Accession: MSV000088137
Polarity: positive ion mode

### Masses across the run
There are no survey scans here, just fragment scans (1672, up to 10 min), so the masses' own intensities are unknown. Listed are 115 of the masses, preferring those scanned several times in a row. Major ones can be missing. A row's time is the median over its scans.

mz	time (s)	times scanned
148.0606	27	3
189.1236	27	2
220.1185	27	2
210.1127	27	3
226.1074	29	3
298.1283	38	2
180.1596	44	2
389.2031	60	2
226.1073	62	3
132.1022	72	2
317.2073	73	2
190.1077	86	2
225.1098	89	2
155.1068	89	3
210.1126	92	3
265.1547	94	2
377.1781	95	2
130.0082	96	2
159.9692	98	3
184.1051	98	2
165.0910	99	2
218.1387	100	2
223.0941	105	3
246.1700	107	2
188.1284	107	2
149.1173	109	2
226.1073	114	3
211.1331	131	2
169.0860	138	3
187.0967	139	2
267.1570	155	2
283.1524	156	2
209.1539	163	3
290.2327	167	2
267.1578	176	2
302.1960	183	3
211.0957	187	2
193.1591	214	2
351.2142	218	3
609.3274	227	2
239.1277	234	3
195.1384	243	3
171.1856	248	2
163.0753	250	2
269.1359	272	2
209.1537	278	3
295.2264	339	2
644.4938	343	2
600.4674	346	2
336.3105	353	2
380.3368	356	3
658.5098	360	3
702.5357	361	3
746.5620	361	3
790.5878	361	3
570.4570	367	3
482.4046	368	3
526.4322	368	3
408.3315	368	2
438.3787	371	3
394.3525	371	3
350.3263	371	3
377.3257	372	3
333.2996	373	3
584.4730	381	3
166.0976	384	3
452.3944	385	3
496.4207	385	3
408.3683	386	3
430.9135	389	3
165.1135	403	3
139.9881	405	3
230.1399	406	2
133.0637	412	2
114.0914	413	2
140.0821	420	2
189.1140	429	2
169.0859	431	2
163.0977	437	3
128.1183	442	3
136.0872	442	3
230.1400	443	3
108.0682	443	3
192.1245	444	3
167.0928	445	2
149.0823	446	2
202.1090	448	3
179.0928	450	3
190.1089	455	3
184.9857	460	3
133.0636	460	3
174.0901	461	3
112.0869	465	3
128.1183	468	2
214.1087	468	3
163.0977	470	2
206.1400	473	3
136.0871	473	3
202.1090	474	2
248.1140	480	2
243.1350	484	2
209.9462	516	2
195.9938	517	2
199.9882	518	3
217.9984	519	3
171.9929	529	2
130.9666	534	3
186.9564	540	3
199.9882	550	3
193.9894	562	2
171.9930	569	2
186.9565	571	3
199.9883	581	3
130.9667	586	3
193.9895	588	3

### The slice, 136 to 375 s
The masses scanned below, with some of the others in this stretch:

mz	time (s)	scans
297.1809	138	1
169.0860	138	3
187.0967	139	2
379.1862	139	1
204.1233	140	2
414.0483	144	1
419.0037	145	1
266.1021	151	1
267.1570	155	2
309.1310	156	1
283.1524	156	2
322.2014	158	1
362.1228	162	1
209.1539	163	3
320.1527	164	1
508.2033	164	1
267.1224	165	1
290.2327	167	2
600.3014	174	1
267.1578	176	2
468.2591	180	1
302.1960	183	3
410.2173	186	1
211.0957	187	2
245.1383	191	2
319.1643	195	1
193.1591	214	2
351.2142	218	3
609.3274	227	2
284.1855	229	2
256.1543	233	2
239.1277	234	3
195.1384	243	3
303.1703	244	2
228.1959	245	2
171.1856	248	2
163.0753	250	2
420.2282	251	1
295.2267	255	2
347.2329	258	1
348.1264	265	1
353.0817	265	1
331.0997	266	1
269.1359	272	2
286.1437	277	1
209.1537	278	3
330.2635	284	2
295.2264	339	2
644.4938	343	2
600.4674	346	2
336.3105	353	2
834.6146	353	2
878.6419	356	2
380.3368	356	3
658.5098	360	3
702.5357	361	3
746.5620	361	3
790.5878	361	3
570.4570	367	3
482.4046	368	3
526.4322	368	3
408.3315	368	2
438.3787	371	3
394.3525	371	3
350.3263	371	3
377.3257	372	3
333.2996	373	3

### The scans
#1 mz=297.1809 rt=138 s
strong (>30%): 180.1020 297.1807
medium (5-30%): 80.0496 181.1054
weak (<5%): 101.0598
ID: Ion formula C15H25N2O4+; adduct and structure open. Another ion of the same compound would help confirm this.
Assigned peaks: 80.0496: C5H6N+; 101.0598: C5H9O2+ loss of C10H16N2O2; 180.1020: C10H14NO2+ loss of C5H11NO2; 297.1807: precursor

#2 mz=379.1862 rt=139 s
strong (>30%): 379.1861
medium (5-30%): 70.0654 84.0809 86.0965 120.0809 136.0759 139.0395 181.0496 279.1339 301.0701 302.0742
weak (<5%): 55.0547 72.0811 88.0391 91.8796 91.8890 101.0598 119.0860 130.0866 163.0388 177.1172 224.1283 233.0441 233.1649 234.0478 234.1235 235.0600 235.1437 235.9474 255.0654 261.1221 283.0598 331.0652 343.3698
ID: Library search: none. Candidate ion formulas, none certain: C19H27N2O6+ 0.26. Fragments with one fitting formula: 139.0395 C7H7O3+, 136.0759 C8H10NO+, 130.0866 C6H12NO2+, 120.0809 C8H10N+, 119.0860 C9H11+, 101.0598 C5H9O2+, 88.0391 C3H6NO2+, 86.0965 C5H12N+, 84.0809 C5H10N+, 72.0811 C4H10N+, 70.0654 C4H8N+, 55.0547 C4H7+. Often a marker: 136.0759 (tyrosine immonium), 120.0809 (phenylalanine immonium), 86.0965 (leucine or isoleucine immonium); isomers are possible.

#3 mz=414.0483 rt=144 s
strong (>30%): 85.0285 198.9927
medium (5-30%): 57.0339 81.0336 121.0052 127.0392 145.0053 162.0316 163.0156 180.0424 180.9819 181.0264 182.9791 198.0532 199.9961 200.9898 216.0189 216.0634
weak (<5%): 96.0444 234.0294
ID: Ion formula C12H23Cl3NO8+; adduct and structure open. Class: Organooxygen compounds.
Assigned peaks: 57.0339: C3H5O+; 81.0336: C5H5O+; 85.0285: C4H5O2+; 121.0052: C4H6ClO2+; 127.0392: C6H7O3+; 145.0053: C6H6ClO2+; 162.0316: C6H9ClNO2+; 163.0156: C6H8ClO3+; 180.0424: C6H11ClNO3+; 180.9819: C6H7Cl2O2+; 181.0264: C6H10ClO4+; 198.0532: C6H13ClNO4+; 198.9927: C6H9Cl2O3+; 216.0189: C6H12Cl2NO3+ loss of C6H11ClO5; 216.0634: C6H15ClNO5+ loss of C6H8Cl2O3; 234.0294: C6H14Cl2NO4+ loss of C6H9ClO4

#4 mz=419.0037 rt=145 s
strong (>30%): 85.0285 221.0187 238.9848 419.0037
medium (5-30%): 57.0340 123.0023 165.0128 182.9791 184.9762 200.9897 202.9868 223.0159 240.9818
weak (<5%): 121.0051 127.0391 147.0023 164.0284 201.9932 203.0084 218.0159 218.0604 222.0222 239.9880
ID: [M+Na]+ of C12H19Cl3O8; probably Sucralose, OCC1OC(OC2(CCl)OC(CCl)C(O)C2O)C(O)C(O)C1Cl or a near isomer. Class: Organooxygen compounds.
Assigned peaks: 57.0340: C3H5O+; 85.0285: C4H5O2+; 127.0391: C6H7O3+; 203.0084: C6H9ClNaO4+; 221.0187: C6H11ClNaO5+ loss of C6H8Cl2O3; 223.0159: C11H8ClO3+; 238.9848: C6H10Cl2NaO4+ loss of C6H9ClO4; 240.9818: C11H7Cl2O2+; 419.0037: precursor

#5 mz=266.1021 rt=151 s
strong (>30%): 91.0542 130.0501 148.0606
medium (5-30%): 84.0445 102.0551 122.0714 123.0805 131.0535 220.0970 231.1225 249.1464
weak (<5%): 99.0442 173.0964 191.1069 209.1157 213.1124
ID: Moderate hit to N-Phenylacetylglutamic acid, O=C(O)CCC(NC(=O)Cc1ccccc1)C(=O)O; C13H15NO5 as [M+H]+. The formula is firmer than the structure. Compound class: Organic acids and derivatives / Carboxylic acids and derivatives.
Assigned peaks: 84.0445: C4H6NO+ loss of C9H10O4; 91.0542: C7H7+ loss of C6H9NO5; 102.0551: C4H8NO2+ loss of C9H8O3; 130.0501: C5H8NO3+ loss of C8H8O2; 148.0606: C5H10NO4+ loss of C8H6O; 220.0970: C12H14NO3+ loss of CH2O2

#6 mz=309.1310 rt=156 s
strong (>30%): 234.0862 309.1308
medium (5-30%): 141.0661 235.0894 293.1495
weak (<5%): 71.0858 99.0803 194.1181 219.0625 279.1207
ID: Ion C14H22NaO6+, likely [M+Na]+ of C14H22O6; structure open. Class: Benzene and substituted derivatives.
Assigned peaks: 71.0858: C5H11+; 99.0803: C6H11O+; 219.0625: C10H12NaO4+ loss of C4H10O2; 234.0862: C11H15NaO4+•; 279.1207: C13H20NaO5+ loss of CH2O; 309.1308: precursor
Possible structures for C14H22O6 [M+Na]+ (probability): 30% COc1cc(CCCO)cc(OC)c1OC(CO)CO; 70% not listed

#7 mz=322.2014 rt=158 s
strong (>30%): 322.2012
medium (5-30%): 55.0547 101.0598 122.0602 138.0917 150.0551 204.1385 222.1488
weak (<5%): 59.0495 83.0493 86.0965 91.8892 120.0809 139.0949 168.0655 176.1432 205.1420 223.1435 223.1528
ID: Ion formula C18H28NO4+; adduct and structure open.
Assigned peaks: 55.0547: C4H7+; 59.0495: C3H7O+; 83.0493: C5H7O+; 86.0965: C5H12N+; 101.0598: C5H9O2+; 120.0809: C8H10N+; 122.0602: C7H8NO+; 138.0917: C8H12NO+ loss of C10H16O3; 150.0551: C8H8NO2+ loss of C10H20O2; 168.0655: C8H10NO3+ loss of C10H18O; 176.1432: C12H18N+ loss of C6H10O4; 204.1385: C13H18NO+ loss of C5H10O3; 222.1488: C13H20NO2+ loss of C5H8O2; 322.2012: precursor

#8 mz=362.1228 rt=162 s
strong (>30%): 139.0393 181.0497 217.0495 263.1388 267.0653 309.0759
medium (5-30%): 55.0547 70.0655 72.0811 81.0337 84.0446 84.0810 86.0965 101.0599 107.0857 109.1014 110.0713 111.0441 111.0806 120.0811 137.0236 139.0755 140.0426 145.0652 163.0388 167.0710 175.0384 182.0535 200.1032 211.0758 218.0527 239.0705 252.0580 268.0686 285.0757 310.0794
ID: Ion C18H20NO7+, likely [M+NH4]+ of C18H16O7; structure open.
Assigned peaks: 55.0547: C4H7+; 81.0337: C5H5O+; 101.0599: C5H9O2+; 107.0857: C8H11+; 109.1014: C8H13+; 111.0441: C6H7O2+; 111.0806: C7H11O+; 137.0236: C7H5O3+; 139.0393: C7H7O3+; 139.0755: C8H11O2+; 145.0652: C10H9O+; 163.0388: C9H7O3+ loss of C9H13NO4; 167.0710: C9H11O3+ loss of C9H9NO4; 175.0384: C10H7O3+ loss of C8H13NO4; 181.0497: C9H9O4+ loss of C9H11NO3; 211.0758: C14H11O2+ loss of C4H9NO5; 217.0495: C12H9O4+ loss of C6H11NO3; 239.0705: C15H11O3+ loss of C3H9NO4; 267.0653: C16H11O4+; 285.0757: C16H13O5+ loss of C2H7NO2; 309.0759: C18H13O5+ loss of 2 H2O + NH3

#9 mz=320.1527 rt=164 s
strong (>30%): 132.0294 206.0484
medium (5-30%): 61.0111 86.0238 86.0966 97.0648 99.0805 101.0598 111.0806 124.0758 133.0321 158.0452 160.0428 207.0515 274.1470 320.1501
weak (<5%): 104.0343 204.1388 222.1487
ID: Ion C14H26NO5S+, likely [M+H]+ of C14H25NO5S; structure open. Class: Carboxylic acids and derivatives.
Assigned peaks: 61.0111: C2H5S+; 86.0238: C3H4NO2+; 86.0966: C5H12N+; 97.0648: C6H9O+; 99.0805: C6H11O+; 101.0598: C5H9O2+; 104.0343: C3H6NO3+; 111.0806: C7H11O+; 124.0758: C7H10NO+ loss of C7H16O4S; 132.0294: C4H6NO4+ loss of C10H20OS; 158.0452: C6H8NO4+ loss of C8H18OS; 160.0428: C6H10NO2S+ loss of C8H16O3; 204.1388: C13H18NO+; 206.0484: C7H12NO4S+ loss of C7H14O; 222.1487: C13H20NO2+; 274.1470: C13H24NO3S+ loss of CH2O2; 320.1501: precursor
Possible structures for C14H25NO5S [M+H]+ (probability): 17% CCCCCC(=O)CC(NC(CCSC)C(=O)O)C(=O)O (in silico); 83% not listed

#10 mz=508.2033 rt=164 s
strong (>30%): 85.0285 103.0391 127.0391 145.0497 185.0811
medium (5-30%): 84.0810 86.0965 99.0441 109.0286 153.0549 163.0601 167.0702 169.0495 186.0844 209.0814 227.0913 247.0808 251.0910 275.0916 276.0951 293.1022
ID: Ion C21H34NO13+, likely [M+NH4]+ of C21H30O13; structure open. Class: Saccharolipids.
Assigned peaks: 85.0285: C4H5O2+; 99.0441: C5H7O2+; 103.0391: C4H7O3+; 109.0286: C6H5O2+; 127.0391: C6H7O3+; 145.0497: C6H9O4+; 153.0549: C8H9O3+; 163.0601: C6H11O5+; 167.0702: C9H11O3+; 169.0495: C8H9O4+; 185.0811: C9H13O4+; 209.0814: C11H13O4+; 227.0913: C11H15O5+; 247.0808: C10H15O7+; 251.0910: C13H15O5+; 275.0916: C15H15O5+
Possible structures for C21H30O13 [M+NH4]+ (probability): 22% COc1cc(OC2OC(COC(=O)CC(C)(O)CC(=O)O)C(O)C(O)C2O)cc(OC)c1OC (in silico); 78% not listed

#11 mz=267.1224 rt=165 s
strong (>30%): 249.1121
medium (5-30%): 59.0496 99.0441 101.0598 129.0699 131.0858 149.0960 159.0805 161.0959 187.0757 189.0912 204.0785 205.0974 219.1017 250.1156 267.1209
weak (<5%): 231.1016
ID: Ion C14H19O5+, likely [M+H]+ of C14H18O5; structure open.
Assigned peaks: 59.0496: C3H7O+; 99.0441: C5H7O2+ loss of C9H12O3; 101.0598: C5H9O2+ loss of C9H10O3; 129.0699: C10H9+ loss of C4H10O5; 131.0858: C10H11+ loss of C4H8O5; 149.0960: C10H13O+ loss of C4H6O4; 159.0805: C11H11O+ loss of C3H8O4; 161.0959: C11H13O+ loss of C3H6O4; 187.0757: C12H11O2+; 189.0912: C12H13O2+ loss of C2H6O3; 219.1017: C13H15O3+ loss of CH4O2; 231.1016: C14H15O3+ loss of 2 H2O; 249.1121: C14H17O4+ loss of H2O; 267.1209: precursor

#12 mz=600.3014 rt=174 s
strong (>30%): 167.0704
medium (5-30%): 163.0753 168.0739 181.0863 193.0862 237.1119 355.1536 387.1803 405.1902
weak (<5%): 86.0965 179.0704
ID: Ion C29H46NO12+, likely [M+NH4]+ of C29H42O12; structure open.
Assigned peaks: 163.0753: C10H11O2+; 167.0704: C9H11O3+; 179.0704: C10H11O3+; 181.0863: C10H13O3+; 193.0862: C11H13O3+; 237.1119: C13H17O4+; 405.1902: C22H29O7+ loss of C7H17NO5

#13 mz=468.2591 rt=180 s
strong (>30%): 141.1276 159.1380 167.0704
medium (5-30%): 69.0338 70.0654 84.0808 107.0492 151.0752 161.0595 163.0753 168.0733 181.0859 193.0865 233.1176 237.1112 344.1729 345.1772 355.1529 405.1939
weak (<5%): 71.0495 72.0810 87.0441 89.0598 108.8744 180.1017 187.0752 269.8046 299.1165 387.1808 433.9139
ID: Ion C24H38NO8+, likely [M+NH4]+ of C24H34O8; structure open.
Assigned peaks: 69.0338: C4H5O+; 71.0495: C4H7O+; 87.0441: C4H7O2+; 89.0598: C4H9O2+; 107.0492: C7H7O+; 141.1276: C9H17O+; 151.0752: C9H11O2+; 159.1380: C9H19O2+; 161.0595: C10H9O2+; 163.0753: C10H11O2+; 167.0704: C9H11O3+; 180.1017: C10H14NO2+; 181.0859: C10H13O3+; 187.0752: C12H11O2+; 193.0865: C11H13O3+; 233.1176: C14H17O3+; 355.1529: C21H23O5+; 387.1808: C22H27O6+

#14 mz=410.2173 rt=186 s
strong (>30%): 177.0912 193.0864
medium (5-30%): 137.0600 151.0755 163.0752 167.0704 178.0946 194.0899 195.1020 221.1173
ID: Ion C21H32NO7+, likely [M+NH4]+ of C21H28O7; structure open.
Assigned peaks: 137.0600: C8H9O2+; 151.0755: C9H11O2+; 163.0752: C10H11O2+; 167.0704: C9H11O3+; 177.0912: C11H13O2+; 193.0864: C11H13O3+; 195.1020: C11H15O3+; 221.1173: C13H17O3+ loss of C8H15NO4

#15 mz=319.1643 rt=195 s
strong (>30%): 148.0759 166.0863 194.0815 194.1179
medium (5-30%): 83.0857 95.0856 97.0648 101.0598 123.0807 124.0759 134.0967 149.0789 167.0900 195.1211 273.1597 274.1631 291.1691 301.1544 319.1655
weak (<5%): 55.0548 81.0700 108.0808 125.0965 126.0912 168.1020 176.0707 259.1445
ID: Ion C17H23N2O4+, likely [M+H]+ of C17H22N2O4; structure open.
Assigned peaks: 55.0548: C4H7+; 81.0700: C6H9+; 83.0857: C6H11+; 95.0856: C7H11+; 97.0648: C6H9O+; 101.0598: C5H9O2+; 108.0808: C7H10N+; 123.0807: C8H11O+ loss of C9H12N2O3; 124.0759: C7H10NO+ loss of C10H13NO3; 125.0965: C8H13O+ loss of C9H10N2O3; 126.0912: C7H12NO+ loss of C10H11NO3; 134.0967: C9H12N+ loss of C8H11NO4; 148.0759: C9H10NO+ loss of C8H13NO3; 166.0863: C9H12NO2+ loss of C8H11NO2; 168.1020: C9H14NO2+ loss of C8H9NO2; 176.0707: C10H10NO2+ loss of C7H13NO2; 194.0815: C10H12NO3+ loss of C7H11NO; 194.1179: C11H16NO2+ loss of C6H7NO2; 259.1445: C15H19N2O2+ loss of C2H4O2; 273.1597: C16H21N2O2+ loss of CH2O2; 301.1544: C17H21N2O3+ loss of H2O; 319.1655: precursor

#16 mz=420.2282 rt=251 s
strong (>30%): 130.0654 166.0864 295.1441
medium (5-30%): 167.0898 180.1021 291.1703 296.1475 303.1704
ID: Tentative composition C25H30N3O3+.
Assigned peaks: 130.0654: C9H8N+; 166.0864: C9H12NO2+; 180.1021: C10H14NO2+; 291.1703: C16H23N2O3+ loss of C9H7N; 295.1441: C18H19N2O2+ loss of C7H11NO; 303.1704: C17H23N2O3+ loss of C8H7N

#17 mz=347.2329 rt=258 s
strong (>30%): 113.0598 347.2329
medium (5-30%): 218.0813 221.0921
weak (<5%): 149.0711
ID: Ion formula C20H31N2O3+; adduct and structure open.
Assigned peaks: 113.0598: C6H9O2+; 149.0711: C8H9N2O+ loss of C12H22O2; 218.0813: C12H12NO3+ loss of C8H19N; 221.0921: C11H13N2O3+ loss of C9H18; 347.2329: precursor

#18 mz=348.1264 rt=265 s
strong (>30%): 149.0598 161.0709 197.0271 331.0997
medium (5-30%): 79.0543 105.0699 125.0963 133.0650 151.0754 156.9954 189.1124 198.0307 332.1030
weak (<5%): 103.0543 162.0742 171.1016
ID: [M+NH4]+ of C18H18O4S; probably 4,4'-Sulfonylbis[2-(prop-2-en-1-yl)phenol], C=CCc1cc(S(=O)(=O)c2ccc(O)c(CC=C)c2)ccc1O or a near isomer.
Assigned peaks: 79.0543: C6H7+; 103.0543: C8H7+; 105.0699: C8H9+; 125.0963: C8H13O+; 133.0650: C9H9O+; 149.0598: C9H9O2+ loss of C9H13NO2S; 151.0754: C9H11O2+ loss of C9H11NO2S; 156.9954: C6H5O3S+ loss of C12H17NO; 171.1016: C9H15O3+ loss of C9H7NOS; 189.1124: C9H17O4+ loss of C9H5NS; 197.0271: C9H9O3S+ loss of C9H13NO; 331.0997: C18H19O4S+ loss of NH3
Possible structures for C18H18O4S [M+NH4]+ (probability): 45% 4,4'-Sulfonylbis[2-(prop-2-en-1-yl)phenol], C=CCc1cc(S(=O)(=O)c2ccc(O)c(CC=C)c2)ccc1O; 12% 1-prop-2-enoxy-4-(4-prop-2-enoxyphenyl)sulfonylbenzene, C=CCOc1ccc(S(=O)(=O)c2ccc(OCC=C)cc2)cc1; 43% not listed

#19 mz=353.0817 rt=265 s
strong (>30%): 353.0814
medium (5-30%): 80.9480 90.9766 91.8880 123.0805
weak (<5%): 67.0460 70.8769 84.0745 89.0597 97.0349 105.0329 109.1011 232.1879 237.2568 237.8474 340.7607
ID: Elutes with scan 18, and the two masses fit one molecule, C18H18O4S, as [M+NH4]+ there and [M+Na]+ here. The ion is then C18H18NaO4S+.

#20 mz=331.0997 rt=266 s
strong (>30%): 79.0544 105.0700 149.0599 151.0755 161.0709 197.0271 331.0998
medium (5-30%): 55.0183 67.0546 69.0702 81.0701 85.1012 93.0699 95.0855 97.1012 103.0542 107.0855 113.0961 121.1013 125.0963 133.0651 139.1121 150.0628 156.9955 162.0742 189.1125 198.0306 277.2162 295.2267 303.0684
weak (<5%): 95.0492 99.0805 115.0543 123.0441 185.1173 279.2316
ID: Appears at about the same time as scan 18, and together they fit one molecule, C18H18O4S, as [M+NH4]+ there and [M+H]+ here. That would make the ion C18H19O4S+.
Assigned peaks: 55.0183: C3H3O+; 67.0546: C5H7+; 69.0702: C5H9+; 79.0544: C6H7+; 81.0701: C6H9+; 85.1012: C6H13+; 93.0699: C7H9+; 95.0492: C6H7O+; 95.0855: C7H11+; 97.1012: C7H13+; 99.0805: C6H11O+; 103.0542: C8H7+; 105.0700: C8H9+; 107.0855: C8H11+; 113.0961: C7H13O+; 115.0543: C9H7+; 121.1013: C9H13+; 123.0441: C7H7O2+; 125.0963: C8H13O+; 133.0651: C9H9O+ loss of C9H10O3S; 149.0599: C9H9O2+ loss of C9H10O2S; 151.0755: C9H11O2+ loss of C9H8O2S; 156.9955: C6H5O3S+ loss of C12H14O; 197.0271: C9H9O3S+ loss of C9H10O; 303.0684: C16H15O4S+ loss of C2H4; 331.0998: precursor

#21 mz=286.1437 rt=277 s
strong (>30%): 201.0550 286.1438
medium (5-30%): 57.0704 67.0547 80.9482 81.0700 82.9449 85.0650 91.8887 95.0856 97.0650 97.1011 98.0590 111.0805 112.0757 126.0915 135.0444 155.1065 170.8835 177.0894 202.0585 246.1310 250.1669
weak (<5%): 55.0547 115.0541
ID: Ion formula C17H20NO3+; adduct and structure open. Class: Benzodioxoles.
Assigned peaks: 55.0547: C4H7+; 57.0704: C4H9+; 67.0547: C5H7+; 81.0700: C6H9+; 85.0650: C5H9O+; 95.0856: C7H11+ loss of C10H9NO3; 97.0650: C6H9O+ loss of C11H11NO2; 97.1011: C7H13+ loss of C10H7NO3; 111.0805: C7H11O+ loss of C10H9NO2; 112.0757: C6H10NO+ loss of C11H10O2; 115.0541: C9H7+ loss of C8H13NO3; 126.0915: C7H12NO+ loss of C10H8O2; 135.0444: C8H7O2+ loss of C9H13NO; 155.1065: C9H15O2+ loss of C8H5NO; 201.0550: C12H9O3+ loss of C5H11N; 286.1438: precursor

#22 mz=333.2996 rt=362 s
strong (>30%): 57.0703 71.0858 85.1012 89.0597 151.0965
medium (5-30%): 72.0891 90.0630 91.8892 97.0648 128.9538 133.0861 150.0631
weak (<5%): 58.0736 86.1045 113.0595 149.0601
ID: Ion formula C19H41O4+; adduct and structure open. Class: Organooxygen compounds.
Assigned peaks: 57.0703: C4H9+; 71.0858: C5H11+; 85.1012: C6H13+; 97.0648: C6H9O+; 113.0595: C6H9O2+; 151.0965: C6H15O4+ loss of C13H26

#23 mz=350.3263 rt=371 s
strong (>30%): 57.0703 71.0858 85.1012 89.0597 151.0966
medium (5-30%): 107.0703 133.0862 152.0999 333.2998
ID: Tentatively 2-[2-(2-tridecoxyethoxy)ethoxy]ethanol, CCCCCCCCCCCCCOCCOCCOCCO or a related isomer (C19H40O4, [M+NH4]+). Class: Organooxygen compounds.
Assigned peaks: 57.0703: C4H9+; 71.0858: C5H11+; 85.1012: C6H13+; 107.0703: C4H11O3+; 151.0966: C6H15O4+ loss of C13H29N; 333.2998: C19H41O4+ loss of NH3

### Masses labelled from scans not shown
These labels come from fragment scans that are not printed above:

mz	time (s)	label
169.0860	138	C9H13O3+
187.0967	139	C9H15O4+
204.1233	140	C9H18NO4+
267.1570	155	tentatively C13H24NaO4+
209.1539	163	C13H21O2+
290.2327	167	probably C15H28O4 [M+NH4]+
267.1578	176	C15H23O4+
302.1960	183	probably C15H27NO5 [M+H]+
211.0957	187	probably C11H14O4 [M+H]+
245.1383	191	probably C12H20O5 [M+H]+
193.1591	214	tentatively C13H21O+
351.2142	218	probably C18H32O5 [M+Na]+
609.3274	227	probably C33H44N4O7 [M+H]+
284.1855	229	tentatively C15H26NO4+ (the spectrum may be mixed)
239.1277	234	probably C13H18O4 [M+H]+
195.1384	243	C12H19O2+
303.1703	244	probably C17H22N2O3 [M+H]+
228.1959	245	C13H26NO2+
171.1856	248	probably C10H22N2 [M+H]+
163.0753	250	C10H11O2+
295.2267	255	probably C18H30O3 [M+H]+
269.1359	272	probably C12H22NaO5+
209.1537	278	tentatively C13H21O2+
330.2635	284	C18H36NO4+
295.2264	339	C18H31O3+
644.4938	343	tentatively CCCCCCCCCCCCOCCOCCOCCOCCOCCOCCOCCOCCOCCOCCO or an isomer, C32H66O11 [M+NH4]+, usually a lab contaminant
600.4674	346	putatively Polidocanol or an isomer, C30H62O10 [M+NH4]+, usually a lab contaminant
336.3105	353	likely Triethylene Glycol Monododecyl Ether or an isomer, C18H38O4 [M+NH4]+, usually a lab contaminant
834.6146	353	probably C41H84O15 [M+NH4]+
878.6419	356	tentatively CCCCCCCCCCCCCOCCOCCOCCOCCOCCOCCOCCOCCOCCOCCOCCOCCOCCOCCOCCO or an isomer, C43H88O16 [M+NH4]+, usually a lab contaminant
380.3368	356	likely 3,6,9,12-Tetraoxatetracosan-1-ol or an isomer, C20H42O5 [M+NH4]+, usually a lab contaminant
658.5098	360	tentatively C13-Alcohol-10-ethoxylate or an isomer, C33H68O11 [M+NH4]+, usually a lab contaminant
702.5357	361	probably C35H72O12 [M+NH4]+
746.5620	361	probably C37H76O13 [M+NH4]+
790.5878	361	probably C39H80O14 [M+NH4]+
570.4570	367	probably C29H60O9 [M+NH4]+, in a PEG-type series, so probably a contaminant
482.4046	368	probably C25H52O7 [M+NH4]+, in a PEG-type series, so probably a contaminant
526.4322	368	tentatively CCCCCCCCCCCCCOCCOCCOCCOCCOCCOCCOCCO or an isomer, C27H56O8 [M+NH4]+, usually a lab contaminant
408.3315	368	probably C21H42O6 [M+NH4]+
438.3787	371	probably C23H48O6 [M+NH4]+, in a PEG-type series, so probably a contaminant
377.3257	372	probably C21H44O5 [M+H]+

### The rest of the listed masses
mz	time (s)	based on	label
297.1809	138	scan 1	probably C15H25N2O4+
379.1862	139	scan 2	unlabelled
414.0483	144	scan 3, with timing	probably [M+NH4]+ of the molecule that gives 419.0037 (likely Sucralose or an isomer)
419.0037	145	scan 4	likely Sucralose or an isomer, C12H19Cl3O8 [M+Na]+
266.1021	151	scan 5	tentatively N-Phenylacetylglutamic acid or an isomer, C13H15NO5 [M+H]+
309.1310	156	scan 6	probably C14H22O6 [M+Na]+
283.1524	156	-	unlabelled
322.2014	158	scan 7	C18H28NO4+
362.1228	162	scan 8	probably C18H16O7 [M+NH4]+
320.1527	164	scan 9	probably C14H25NO5S [M+H]+
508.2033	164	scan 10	probably C21H30O13 [M+NH4]+
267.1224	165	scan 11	probably C14H18O5 [M+H]+
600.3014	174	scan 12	probably C29H42O12 [M+NH4]+
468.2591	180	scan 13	probably C24H34O8 [M+NH4]+
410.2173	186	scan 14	probably C21H28O7 [M+NH4]+
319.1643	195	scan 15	probably C17H22N2O4 [M+H]+
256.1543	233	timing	probably [M+NH4]+ of the molecule that gives 239.1277 (C13H18O4)
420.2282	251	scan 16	tentatively C25H30N3O3+
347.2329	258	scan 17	C20H31N2O3+
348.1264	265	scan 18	likely 4,4'-Sulfonylbis[2-(prop-2-en-1-yl)phenol] or an isomer, C18H18O4S [M+NH4]+, usually a lab contaminant
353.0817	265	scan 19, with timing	probably [M+Na]+ of the molecule that gives 348.1264 (likely 4,4'-Sulfonylbis[2-(prop-2-en-1-yl)phenol] or an isomer), usually a lab contaminant
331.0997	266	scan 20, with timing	probably [M+H]+ of the molecule that gives 348.1264 (likely 4,4'-Sulfonylbis[2-(prop-2-en-1-yl)phenol] or an isomer), usually a lab contaminant
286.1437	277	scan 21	C17H20NO3+
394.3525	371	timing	probably [M+NH4]+ of the molecule that gives 377.3257 (C21H44O5)
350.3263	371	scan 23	tentatively 2-[2-(2-tridecoxyethoxy)ethoxy]ethanol or an isomer, C19H40O4 [M+NH4]+, usually a lab contaminant
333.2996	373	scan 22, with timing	probably [M+H]+ of the molecule that gives 350.3263 (tentatively 2-[2-(2-tridecoxyethoxy)ethoxy]ethanol or an isomer), usually a lab contaminant

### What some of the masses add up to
- At 145 s, 2 masses probably come from one molecule, likely Sucralose or an isomer (C12H19Cl3O8): 419.0037 [M+Na]+ and 414.0483 [M+NH4]+.
- At 234 s, 2 masses probably come from one molecule, C13H18O4: 239.1277 [M+H]+ and 256.1543 [M+NH4]+.
- At 265 s, 3 masses probably come from one molecule, likely 4,4'-Sulfonylbis[2-(prop-2-en-1-yl)phenol] or an isomer (C18H18O4S), usually a lab contaminant: 348.1264 [M+NH4]+, 331.0997 [M+H]+ and 353.0817 [M+Na]+.
- At 371 s, 2 masses probably come from one molecule, tentatively 2-[2-(2-tridecoxyethoxy)ethoxy]ethanol or an isomer (C19H40O4), usually a lab contaminant: 350.3263 [M+NH4]+ and 333.2996 [M+H]+.
- At 372 s, 2 masses probably come from one molecule, C21H44O5: 377.3257 [M+H]+ and 394.3525 [M+NH4]+.